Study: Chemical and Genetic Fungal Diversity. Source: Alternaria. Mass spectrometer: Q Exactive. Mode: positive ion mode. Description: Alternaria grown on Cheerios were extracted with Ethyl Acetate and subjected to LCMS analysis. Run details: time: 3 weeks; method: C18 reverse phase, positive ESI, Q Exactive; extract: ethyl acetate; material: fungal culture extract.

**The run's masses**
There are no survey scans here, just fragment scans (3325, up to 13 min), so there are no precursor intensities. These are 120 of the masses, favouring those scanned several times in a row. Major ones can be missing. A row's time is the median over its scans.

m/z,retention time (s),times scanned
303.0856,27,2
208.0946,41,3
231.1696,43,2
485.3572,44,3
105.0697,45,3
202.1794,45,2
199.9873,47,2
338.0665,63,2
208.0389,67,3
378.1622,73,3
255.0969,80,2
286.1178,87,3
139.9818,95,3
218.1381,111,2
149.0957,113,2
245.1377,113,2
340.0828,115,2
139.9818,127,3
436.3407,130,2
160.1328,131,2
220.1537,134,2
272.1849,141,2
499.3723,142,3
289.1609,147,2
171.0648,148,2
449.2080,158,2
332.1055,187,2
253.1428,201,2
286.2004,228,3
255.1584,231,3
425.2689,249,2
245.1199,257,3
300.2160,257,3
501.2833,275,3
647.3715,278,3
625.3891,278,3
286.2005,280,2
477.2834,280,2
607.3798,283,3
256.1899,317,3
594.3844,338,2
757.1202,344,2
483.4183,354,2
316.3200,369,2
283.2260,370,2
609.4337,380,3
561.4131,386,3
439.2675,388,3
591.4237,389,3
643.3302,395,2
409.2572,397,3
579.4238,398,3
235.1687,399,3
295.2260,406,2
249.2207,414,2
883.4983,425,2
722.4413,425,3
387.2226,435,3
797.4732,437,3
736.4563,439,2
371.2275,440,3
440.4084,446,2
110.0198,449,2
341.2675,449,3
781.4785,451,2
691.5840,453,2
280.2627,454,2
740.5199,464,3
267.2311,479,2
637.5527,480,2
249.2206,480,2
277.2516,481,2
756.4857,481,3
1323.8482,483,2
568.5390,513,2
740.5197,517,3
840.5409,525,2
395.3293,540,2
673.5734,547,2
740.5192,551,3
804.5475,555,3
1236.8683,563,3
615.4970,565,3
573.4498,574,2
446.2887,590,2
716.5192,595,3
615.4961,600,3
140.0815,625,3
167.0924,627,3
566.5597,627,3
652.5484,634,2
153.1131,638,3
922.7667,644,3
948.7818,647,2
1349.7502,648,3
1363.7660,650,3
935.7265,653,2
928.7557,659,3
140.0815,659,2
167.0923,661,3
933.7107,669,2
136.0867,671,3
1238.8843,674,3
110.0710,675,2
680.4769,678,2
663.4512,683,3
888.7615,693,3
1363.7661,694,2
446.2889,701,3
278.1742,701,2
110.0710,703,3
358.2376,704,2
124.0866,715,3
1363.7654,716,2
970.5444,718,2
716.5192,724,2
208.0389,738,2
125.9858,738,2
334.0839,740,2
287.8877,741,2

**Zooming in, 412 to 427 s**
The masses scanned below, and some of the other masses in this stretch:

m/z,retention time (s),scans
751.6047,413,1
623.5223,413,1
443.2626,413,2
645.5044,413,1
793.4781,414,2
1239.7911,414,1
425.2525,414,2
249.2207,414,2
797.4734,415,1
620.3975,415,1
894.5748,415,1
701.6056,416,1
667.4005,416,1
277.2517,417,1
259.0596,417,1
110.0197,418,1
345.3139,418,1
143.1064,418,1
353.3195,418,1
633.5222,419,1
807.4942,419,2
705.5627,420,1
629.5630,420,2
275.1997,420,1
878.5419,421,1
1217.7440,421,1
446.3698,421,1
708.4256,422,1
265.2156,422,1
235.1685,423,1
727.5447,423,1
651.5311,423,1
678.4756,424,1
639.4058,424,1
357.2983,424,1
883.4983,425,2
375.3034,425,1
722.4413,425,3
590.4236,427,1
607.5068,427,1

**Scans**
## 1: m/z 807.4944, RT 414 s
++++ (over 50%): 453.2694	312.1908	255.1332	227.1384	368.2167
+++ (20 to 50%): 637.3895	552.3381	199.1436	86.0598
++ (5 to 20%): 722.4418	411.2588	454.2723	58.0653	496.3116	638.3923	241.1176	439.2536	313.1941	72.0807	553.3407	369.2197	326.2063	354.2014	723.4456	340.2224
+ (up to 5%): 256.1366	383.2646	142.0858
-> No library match. Formula: undetermined. By mass alone: 86.0598 C4H8NO+, 72.0807 C4H10N+, 58.0653 C3H8N+.

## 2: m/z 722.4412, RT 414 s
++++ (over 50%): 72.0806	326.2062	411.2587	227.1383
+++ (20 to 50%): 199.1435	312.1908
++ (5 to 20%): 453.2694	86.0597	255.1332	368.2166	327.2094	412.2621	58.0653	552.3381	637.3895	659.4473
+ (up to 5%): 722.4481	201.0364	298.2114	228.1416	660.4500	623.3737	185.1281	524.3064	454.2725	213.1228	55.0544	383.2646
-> Tentative composition C35H60N7O9+. Estimated probability 0.51.
Peaks:
- 58.0653: C3H8N+
- 72.0806: C4H10N+
- 86.0597: C4H8NO+
- 199.1435: C10H19N2O2+
- 227.1383: C11H19N2O3+
- 255.1332: C12H19N2O4+
- 298.2114: C15H28N3O3+
- 312.1908: C15H26N3O4+
- 326.2062: C16H28N3O4+
- 368.2166: C18H30N3O5+
- 453.2694: C22H37N4O6+
- 552.3381: C27H46N5O7+
- 637.3895: C31H53N6O8+ (C4H7NO lost)
- 722.4481: C35H60N7O9+ precursor

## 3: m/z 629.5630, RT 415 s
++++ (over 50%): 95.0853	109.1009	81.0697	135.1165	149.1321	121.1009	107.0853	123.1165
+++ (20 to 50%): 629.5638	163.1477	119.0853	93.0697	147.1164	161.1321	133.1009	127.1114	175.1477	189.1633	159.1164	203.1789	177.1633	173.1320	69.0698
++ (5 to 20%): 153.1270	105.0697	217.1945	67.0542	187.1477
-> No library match. Formula candidates: C45H73O+, score 0.83. If right, neutral C45H72O, [M+H]+. If C45H73O+: peaks explained: 217.1945 C16H25+, 203.1789 C15H23+, 189.1633 C14H21+, 187.1477 C14H19+, 177.1633 C13H21+, 175.1477 C13H19+, 173.1320 C13H17+, 163.1477 C12H19+, 161.1321 C12H17+, 159.1164 C12H15+, 153.1270 C10H17O+, 149.1321 C11H17+, 147.1164 C11H15+, 135.1165 C10H15+, 133.1009 C10H13+, 127.1114 C8H15O+, 123.1165 C9H15+, 119.0853 C9H11+, 109.1009 C8H13+, 107.0853 C8H11+, 105.0697 C8H9+, 95.0853 C7H11+, 93.0697 C7H9+, 81.0697 C6H9+, 69.0698 C5H9+, 67.0542 C5H7+.

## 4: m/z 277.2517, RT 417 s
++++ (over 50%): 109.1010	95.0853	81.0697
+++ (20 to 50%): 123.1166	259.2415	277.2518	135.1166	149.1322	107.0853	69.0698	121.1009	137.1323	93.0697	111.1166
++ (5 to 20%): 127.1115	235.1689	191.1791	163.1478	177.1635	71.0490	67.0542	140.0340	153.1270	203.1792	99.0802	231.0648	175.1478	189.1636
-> The ion is C19H33O+. Estimated probability 1.00.
Peaks:
- 67.0542: C5H7+
- 69.0698: C5H9+
- 71.0490: C4H7O+
- 81.0697: C6H9+
- 93.0697: C7H9+
- 95.0853: C7H11+
- 99.0802: C6H11O+
- 107.0853: C8H11+
- 109.1010: C8H13+
- 111.1166: C8H15+
- 123.1166: C9H15+
- 127.1115: C8H15O+
- 135.1166: C10H15+
- 137.1323: C10H17+
- 149.1322: C11H17+
- 153.1270: C10H17O+
- 163.1478: C12H19+
- 175.1478: C13H19+
- 177.1635: C13H21+
- 189.1636: C14H21+ (C5H12O lost)
- 191.1791: C14H23+ (C5H10O lost)
- 203.1792: C15H23+ (C4H10O lost)
- 259.2415: C19H31+ (H2O lost)
- 277.2518: C19H33O+ precursor

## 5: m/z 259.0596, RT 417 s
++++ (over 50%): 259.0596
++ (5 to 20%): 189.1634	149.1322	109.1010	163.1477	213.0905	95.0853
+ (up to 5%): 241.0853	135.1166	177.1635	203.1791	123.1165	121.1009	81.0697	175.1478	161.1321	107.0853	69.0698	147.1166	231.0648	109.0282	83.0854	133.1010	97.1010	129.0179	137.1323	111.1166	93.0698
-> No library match. Formula: undetermined. Precursor loses CO to 231.0648. By mass alone: 109.0282 C6H5O2+, 69.0698 C5H9+.

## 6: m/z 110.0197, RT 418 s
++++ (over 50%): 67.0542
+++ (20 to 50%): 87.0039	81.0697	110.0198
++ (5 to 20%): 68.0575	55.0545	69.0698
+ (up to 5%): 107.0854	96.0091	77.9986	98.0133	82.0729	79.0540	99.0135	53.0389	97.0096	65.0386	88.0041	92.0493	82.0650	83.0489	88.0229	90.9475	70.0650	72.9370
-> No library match. Formula: undetermined.

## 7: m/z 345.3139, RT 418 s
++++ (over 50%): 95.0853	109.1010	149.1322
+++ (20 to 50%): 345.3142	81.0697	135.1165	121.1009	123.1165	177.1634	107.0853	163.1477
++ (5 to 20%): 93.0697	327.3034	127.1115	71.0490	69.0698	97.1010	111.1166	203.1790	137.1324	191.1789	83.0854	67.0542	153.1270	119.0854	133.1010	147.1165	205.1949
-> The ion is C24H41O+. Estimated probability 0.97.
Peaks:
- 67.0542: C5H7+
- 69.0698: C5H9+
- 71.0490: C4H7O+
- 81.0697: C6H9+
- 83.0854: C6H11+
- 93.0697: C7H9+
- 95.0853: C7H11+
- 97.1010: C7H13+
- 107.0853: C8H11+
- 109.1010: C8H13+
- 111.1166: C8H15+
- 119.0854: C9H11+
- 123.1165: C9H15+
- 127.1115: C8H15O+
- 133.1010: C10H13+
- 135.1165: C10H15+
- 137.1324: C10H17+
- 147.1165: C11H15+
- 149.1322: C11H17+
- 153.1270: C10H17O+
- 163.1477: C12H19+
- 177.1634: C13H21+
- 191.1789: C14H23+
- 203.1790: C15H23+
- 205.1949: C15H25+
- 327.3034: C24H39+ (H2O lost)
- 345.3142: C24H41O+ precursor

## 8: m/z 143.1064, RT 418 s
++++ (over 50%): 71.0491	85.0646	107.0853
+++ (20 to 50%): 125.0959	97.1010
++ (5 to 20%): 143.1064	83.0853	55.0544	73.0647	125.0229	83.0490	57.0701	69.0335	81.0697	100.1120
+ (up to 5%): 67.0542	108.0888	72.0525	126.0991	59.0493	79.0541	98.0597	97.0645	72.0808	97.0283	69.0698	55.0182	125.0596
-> C8H15O2+; most likely C8H14O2 as [M+H]+. No structure assigned. Estimated probability 0.89.
Peaks:
- 55.0544: C4H7+ (C4H8O2 lost)
- 57.0701: C4H9+ (C4H6O2 lost)
- 69.0335: C4H5O+ (C4H10O lost)
- 71.0491: C4H7O+ (C4H8O lost)
- 73.0647: C4H9O+ (C4H6O lost)
- 81.0697: C6H9+ (C2H6O2 lost)
- 83.0490: C5H7O+ (C3H8O lost)
- 83.0853: C6H11+ (C2H4O2 lost)
- 85.0646: C5H9O+ (C3H6O lost)
- 97.1010: C7H13+ (CH2O2 lost)
- 107.0853: C8H11+ (2 H2O lost)
- 125.0959: C8H13O+ (H2O lost)
- 143.1064: C8H15O2+ precursor

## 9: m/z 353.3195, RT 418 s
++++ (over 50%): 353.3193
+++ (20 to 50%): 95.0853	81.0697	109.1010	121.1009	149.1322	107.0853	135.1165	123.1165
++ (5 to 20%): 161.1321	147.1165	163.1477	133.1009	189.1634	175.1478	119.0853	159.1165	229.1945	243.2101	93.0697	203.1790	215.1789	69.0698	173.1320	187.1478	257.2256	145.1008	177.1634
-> Tentative composition C26H41+. Estimated probability 0.78.
Peaks:
- 69.0698: C5H9+
- 81.0697: C6H9+
- 93.0697: C7H9+
- 95.0853: C7H11+
- 107.0853: C8H11+
- 109.1010: C8H13+
- 119.0853: C9H11+
- 123.1165: C9H15+
- 133.1009: C10H13+
- 135.1165: C10H15+
- 145.1008: C11H13+
- 147.1165: C11H15+
- 149.1322: C11H17+
- 159.1165: C12H15+
- 161.1321: C12H17+
- 163.1477: C12H19+
- 173.1320: C13H17+
- 175.1478: C13H19+
- 177.1634: C13H21+
- 187.1478: C14H19+
- 189.1634: C14H21+
- 203.1790: C15H23+
- 215.1789: C16H23+
- 229.1945: C17H25+
- 243.2101: C18H27+
- 257.2256: C19H29+ (C7H12 lost)
- 353.3193: C26H41+ precursor

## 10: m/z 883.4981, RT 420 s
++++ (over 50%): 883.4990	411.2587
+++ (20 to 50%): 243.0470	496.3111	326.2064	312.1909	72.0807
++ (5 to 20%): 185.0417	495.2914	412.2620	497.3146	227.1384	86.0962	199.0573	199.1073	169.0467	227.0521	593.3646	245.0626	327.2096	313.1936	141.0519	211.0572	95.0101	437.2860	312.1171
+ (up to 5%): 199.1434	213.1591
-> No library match. Formula: undetermined. By mass alone: 86.0962 C5H12N+, 72.0807 C4H10N+. Often a marker: 86.0962 (leucine or isoleucine immonium); isomers are possible.

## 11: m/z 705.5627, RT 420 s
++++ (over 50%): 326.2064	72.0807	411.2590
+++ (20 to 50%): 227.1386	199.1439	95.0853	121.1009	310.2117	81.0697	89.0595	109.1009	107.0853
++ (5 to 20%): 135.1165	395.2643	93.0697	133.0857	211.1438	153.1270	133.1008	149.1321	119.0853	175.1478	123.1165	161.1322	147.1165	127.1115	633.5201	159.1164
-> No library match. Formula: undetermined. By mass alone: 161.1322 C12H17+, 159.1164 C12H15+, 153.1270 C10H17O+, 149.1321 C11H17+, 147.1165 C11H15+, 135.1165 C10H15+, 133.1008 C10H13+, 133.0857 C6H13O3+, 127.1115 C8H15O+, 123.1165 C9H15+, 119.0853 C9H11+, 109.1009 C8H13+, 107.0853 C8H11+, 95.0853 C7H11+, 93.0697 C7H9+, 89.0595 C4H9O2+, 81.0697 C6H9+, 72.0807 C4H10N+. Often a marker: 89.0595 (polyethylene glycol unit); isomers are possible.

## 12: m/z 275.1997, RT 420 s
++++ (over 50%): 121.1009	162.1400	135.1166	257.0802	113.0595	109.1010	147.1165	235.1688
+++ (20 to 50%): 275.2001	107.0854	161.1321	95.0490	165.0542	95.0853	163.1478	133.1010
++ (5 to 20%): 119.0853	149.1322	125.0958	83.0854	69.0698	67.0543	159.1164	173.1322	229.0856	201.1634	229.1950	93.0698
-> The ion is C18H27O2+. Estimated probability 0.97.
Peaks:
- 67.0543: C5H7+
- 69.0698: C5H9+
- 83.0854: C6H11+
- 93.0698: C7H9+
- 95.0490: C6H7O+
- 95.0853: C7H11+
- 107.0854: C8H11+
- 109.1010: C8H13+
- 113.0595: C6H9O2+
- 119.0853: C9H11+
- 125.0958: C8H13O+
- 133.1010: C10H13+
- 135.1166: C10H15+
- 147.1165: C11H15+
- 149.1322: C11H17+
- 159.1164: C12H15+
- 161.1321: C12H17+
- 162.1400: C12H18+•
- 163.1478: C12H19+
- 173.1322: C13H17+
- 201.1634: C15H21+ (C3H6O2 lost)
- 229.1950: C17H25+ (CH2O2 lost)
- 235.1688: C15H23O2+ (C3H4 lost)
- 275.2001: C18H27O2+ precursor

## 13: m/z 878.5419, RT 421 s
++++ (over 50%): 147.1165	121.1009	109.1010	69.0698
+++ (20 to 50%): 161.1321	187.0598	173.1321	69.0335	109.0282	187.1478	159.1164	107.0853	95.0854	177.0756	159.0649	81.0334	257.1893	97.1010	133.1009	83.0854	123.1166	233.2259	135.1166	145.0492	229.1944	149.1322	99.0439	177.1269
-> Tentative composition C42H81NNaO16+. Another ion of the same compound would help confirm this. Estimated probability 0.71.
Peaks:
- 69.0335: C4H5O+
- 69.0698: C5H9+
- 81.0334: C5H5O+
- 83.0854: C6H11+
- 95.0854: C7H11+
- 97.1010: C7H13+
- 99.0439: C5H7O2+
- 107.0853: C8H11+
- 109.0282: C6H5O2+
- 109.1010: C8H13+
- 123.1166: C9H15+
- 133.1009: C10H13+
- 135.1166: C10H15+
- 145.0492: C6H9O4+
- 147.1165: C11H15+
- 149.1322: C11H17+
- 159.0649: C7H11O4+
- 159.1164: C12H15+
- 161.1321: C12H17+
- 173.1321: C13H17+
- 177.0756: C7H13O5+
- 177.1269: C12H17O+
- 187.0598: C8H11O5+
- 187.1478: C14H19+
- 229.1944: C17H25+
- 233.2259: C17H29+
- 257.1893: C18H25O+

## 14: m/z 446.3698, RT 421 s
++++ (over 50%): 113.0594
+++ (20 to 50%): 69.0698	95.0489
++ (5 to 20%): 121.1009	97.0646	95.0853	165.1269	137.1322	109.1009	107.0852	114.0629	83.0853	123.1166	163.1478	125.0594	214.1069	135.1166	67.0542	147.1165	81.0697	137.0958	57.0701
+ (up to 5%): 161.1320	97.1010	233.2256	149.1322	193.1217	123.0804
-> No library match. Formula: undetermined. By mass alone: 165.1269 C11H17O+, 163.1478 C12H19+, 147.1165 C11H15+, 137.1322 C10H17+, 137.0958 C9H13O+, 135.1166 C10H15+, 125.0594 C7H9O2+, 123.1166 C9H15+, 113.0594 C6H9O2+, 109.1009 C8H13+, 107.0852 C8H11+, 97.0646 C6H9O+, 95.0853 C7H11+, 95.0489 C6H7O+, 83.0853 C6H11+, 81.0697 C6H9+, 69.0698 C5H9+, 67.0542 C5H7+, 57.0701 C4H9+.

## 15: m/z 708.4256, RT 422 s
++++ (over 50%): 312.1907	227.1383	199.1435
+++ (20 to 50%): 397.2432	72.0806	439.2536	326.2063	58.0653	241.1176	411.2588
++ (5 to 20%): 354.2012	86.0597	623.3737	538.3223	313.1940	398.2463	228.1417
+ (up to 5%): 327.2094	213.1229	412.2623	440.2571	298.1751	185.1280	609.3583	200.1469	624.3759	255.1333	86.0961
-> Tentative composition C34H58N7O9+. This spectrum alone may not be enough to confirm it. Estimated probability 0.65.
Peaks:
- 58.0653: C3H8N+
- 72.0806: C4H10N+
- 86.0597: C4H8NO+
- 199.1435: C10H19N2O2+
- 213.1229: C10H17N2O3+
- 227.1383: C11H19N2O3+
- 241.1176: C11H17N2O4+
- 312.1907: C15H26N3O4+
- 326.2063: C16H28N3O4+
- 354.2012: C17H28N3O5+
- 439.2536: C21H35N4O6+
- 538.3223: C26H44N5O7+
- 623.3737: C30H51N6O8+ (C4H7NO lost)
Ranked candidates for C34H57N7O9 [M+H]+:
- CC(C)C(NC(=O)C(NC(=O)C1CCCN1C(=O)C(N)C(C)O)C(C)C)C(=O)NC(C(=O)N1CCCC1C(=O)N1CCCC1C(=O)O)C(C)C 0.42
- none of these 0.58

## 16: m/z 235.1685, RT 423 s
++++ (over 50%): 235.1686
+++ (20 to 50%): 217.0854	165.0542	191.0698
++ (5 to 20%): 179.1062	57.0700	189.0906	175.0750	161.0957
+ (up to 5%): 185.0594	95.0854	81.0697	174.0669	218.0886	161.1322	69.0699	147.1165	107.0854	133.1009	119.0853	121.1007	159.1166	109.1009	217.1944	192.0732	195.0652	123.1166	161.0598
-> C15H23O2+; most likely C15H22O2 as [M+H]+. No structure assigned.

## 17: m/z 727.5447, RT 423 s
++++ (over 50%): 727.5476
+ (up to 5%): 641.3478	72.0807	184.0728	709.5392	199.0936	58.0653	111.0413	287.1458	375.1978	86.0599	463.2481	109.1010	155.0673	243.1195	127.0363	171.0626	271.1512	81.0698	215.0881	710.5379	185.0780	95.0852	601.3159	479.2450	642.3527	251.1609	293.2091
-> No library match. Formula: undetermined. By mass alone: 109.1010 C8H13+, 95.0852 C7H11+, 86.0599 C4H8NO+, 81.0698 C6H9+, 72.0807 C4H10N+, 58.0653 C3H8N+.

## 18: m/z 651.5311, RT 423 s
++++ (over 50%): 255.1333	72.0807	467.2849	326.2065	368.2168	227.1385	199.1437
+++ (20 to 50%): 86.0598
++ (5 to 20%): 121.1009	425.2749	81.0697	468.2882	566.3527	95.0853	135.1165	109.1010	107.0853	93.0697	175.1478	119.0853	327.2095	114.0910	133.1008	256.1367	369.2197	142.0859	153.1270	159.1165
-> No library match. Formula: undetermined. By mass alone: 159.1165 C12H15+, 153.1270 C10H17O+, 142.0859 C7H12NO2+, 135.1165 C10H15+, 133.1008 C10H13+, 119.0853 C9H11+, 114.0910 C6H12NO+, 109.1010 C8H13+, 107.0853 C8H11+, 95.0853 C7H11+, 93.0697 C7H9+, 86.0598 C4H8NO+, 81.0697 C6H9+, 72.0807 C4H10N+.

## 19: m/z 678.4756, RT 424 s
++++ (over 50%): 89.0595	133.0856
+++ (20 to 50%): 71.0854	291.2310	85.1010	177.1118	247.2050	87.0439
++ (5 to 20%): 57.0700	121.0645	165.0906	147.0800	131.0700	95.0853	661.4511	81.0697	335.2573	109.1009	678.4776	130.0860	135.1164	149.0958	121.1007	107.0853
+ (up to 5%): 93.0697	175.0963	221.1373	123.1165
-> The ion is C35H68NO11+. Estimated probability 0.99.
Peaks:
- 57.0700: C4H9+
- 71.0854: C5H11+
- 81.0697: C6H9+
- 85.1010: C6H13+
- 87.0439: C4H7O2+
- 89.0595: C4H9O2+
- 93.0697: C7H9+
- 95.0853: C7H11+
- 107.0853: C8H11+
- 109.1009: C8H13+
- 121.0645: C8H9O+
- 123.1165: C9H15+
- 131.0700: C6H11O3+
- 133.0856: C6H13O3+
- 135.1164: C10H15+
- 147.0800: C10H11O+
- 149.0958: C10H13O+
- 165.0906: C10H13O2+
- 175.0963: C8H15O4+
- 177.1118: C8H17O4+
- 221.1373: C10H21O5+
- 247.2050: C17H27O+
- 291.2310: C19H31O2+
- 335.2573: C21H35O3+
- 661.4511: C35H65O11+ (NH3 lost)
- 678.4776: C35H68NO11+ precursor

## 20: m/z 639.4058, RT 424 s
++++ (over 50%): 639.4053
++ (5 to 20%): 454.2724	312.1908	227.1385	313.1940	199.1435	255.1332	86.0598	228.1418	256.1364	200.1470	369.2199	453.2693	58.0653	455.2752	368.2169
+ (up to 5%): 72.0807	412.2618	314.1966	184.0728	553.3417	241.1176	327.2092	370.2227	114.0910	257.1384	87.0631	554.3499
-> Tentative composition C33H60NaO10+. This scan alone may not settle the call.

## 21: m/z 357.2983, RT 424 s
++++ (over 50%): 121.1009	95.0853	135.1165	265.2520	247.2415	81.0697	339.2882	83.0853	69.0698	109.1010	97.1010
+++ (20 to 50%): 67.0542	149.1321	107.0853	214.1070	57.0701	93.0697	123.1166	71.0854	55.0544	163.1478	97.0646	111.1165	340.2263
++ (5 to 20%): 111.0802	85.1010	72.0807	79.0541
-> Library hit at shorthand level: MG 18:1 | C21H40O4 | [M+H]+. Double-bond position and branching are not determined. Belongs to monoacylglycerol.
Peaks:
- 55.0544: C4H7+
- 57.0701: C4H9+
- 67.0542: C5H7+
- 69.0698: C5H9+
- 71.0854: C5H11+
- 79.0541: C6H7+
- 81.0697: C6H9+
- 83.0853: C6H11+
- 85.1010: C6H13+
- 93.0697: C7H9+
- 95.0853: C7H11+
- 97.0646: C6H9O+
- 97.1010: C7H13+
- 107.0853: C8H11+
- 109.1010: C8H13+
- 111.0802: C7H11O+
- 111.1165: C8H15+
- 123.1166: C9H15+
- 135.1165: C10H15+
- 149.1321: C11H17+
- 163.1478: C12H19+
- 247.2415: C18H31+
- 265.2520: C18H33O+ (C3H8O3 lost)
- 339.2882: C21H39O3+ (H2O lost)

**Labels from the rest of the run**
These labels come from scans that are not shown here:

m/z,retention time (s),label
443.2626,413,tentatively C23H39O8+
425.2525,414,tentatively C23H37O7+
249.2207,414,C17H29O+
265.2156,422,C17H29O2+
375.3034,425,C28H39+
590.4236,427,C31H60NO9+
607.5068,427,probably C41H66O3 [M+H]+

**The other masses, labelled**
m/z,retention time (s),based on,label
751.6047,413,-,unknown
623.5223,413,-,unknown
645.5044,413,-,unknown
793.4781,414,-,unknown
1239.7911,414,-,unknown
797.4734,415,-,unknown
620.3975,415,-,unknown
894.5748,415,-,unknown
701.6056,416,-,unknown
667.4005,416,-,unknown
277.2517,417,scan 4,C19H33O+
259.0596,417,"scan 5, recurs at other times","unknown (perhaps background, or a peak's tail)"
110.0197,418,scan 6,unknown
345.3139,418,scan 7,C24H41O+
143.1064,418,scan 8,probably C8H14O2 [M+H]+
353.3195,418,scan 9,tentatively C26H41+
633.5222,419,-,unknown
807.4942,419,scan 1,unknown
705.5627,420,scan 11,unknown
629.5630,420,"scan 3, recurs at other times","unknown (perhaps background, or a peak's tail)"
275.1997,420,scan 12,C18H27O2+
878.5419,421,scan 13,tentatively C42H81NNaO16+
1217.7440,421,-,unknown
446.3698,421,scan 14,unknown
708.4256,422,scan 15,tentatively C34H58N7O9+
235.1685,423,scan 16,probably C15H22O2 [M+H]+
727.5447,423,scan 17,unknown
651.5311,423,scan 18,unknown
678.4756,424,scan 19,C35H68NO11+
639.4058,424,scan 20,tentatively C33H60NaO10+
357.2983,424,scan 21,"putatively MG 18:1, C21H40O4 [M+H]+"
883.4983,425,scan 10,unknown
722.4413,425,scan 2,tentatively C35H60N7O9+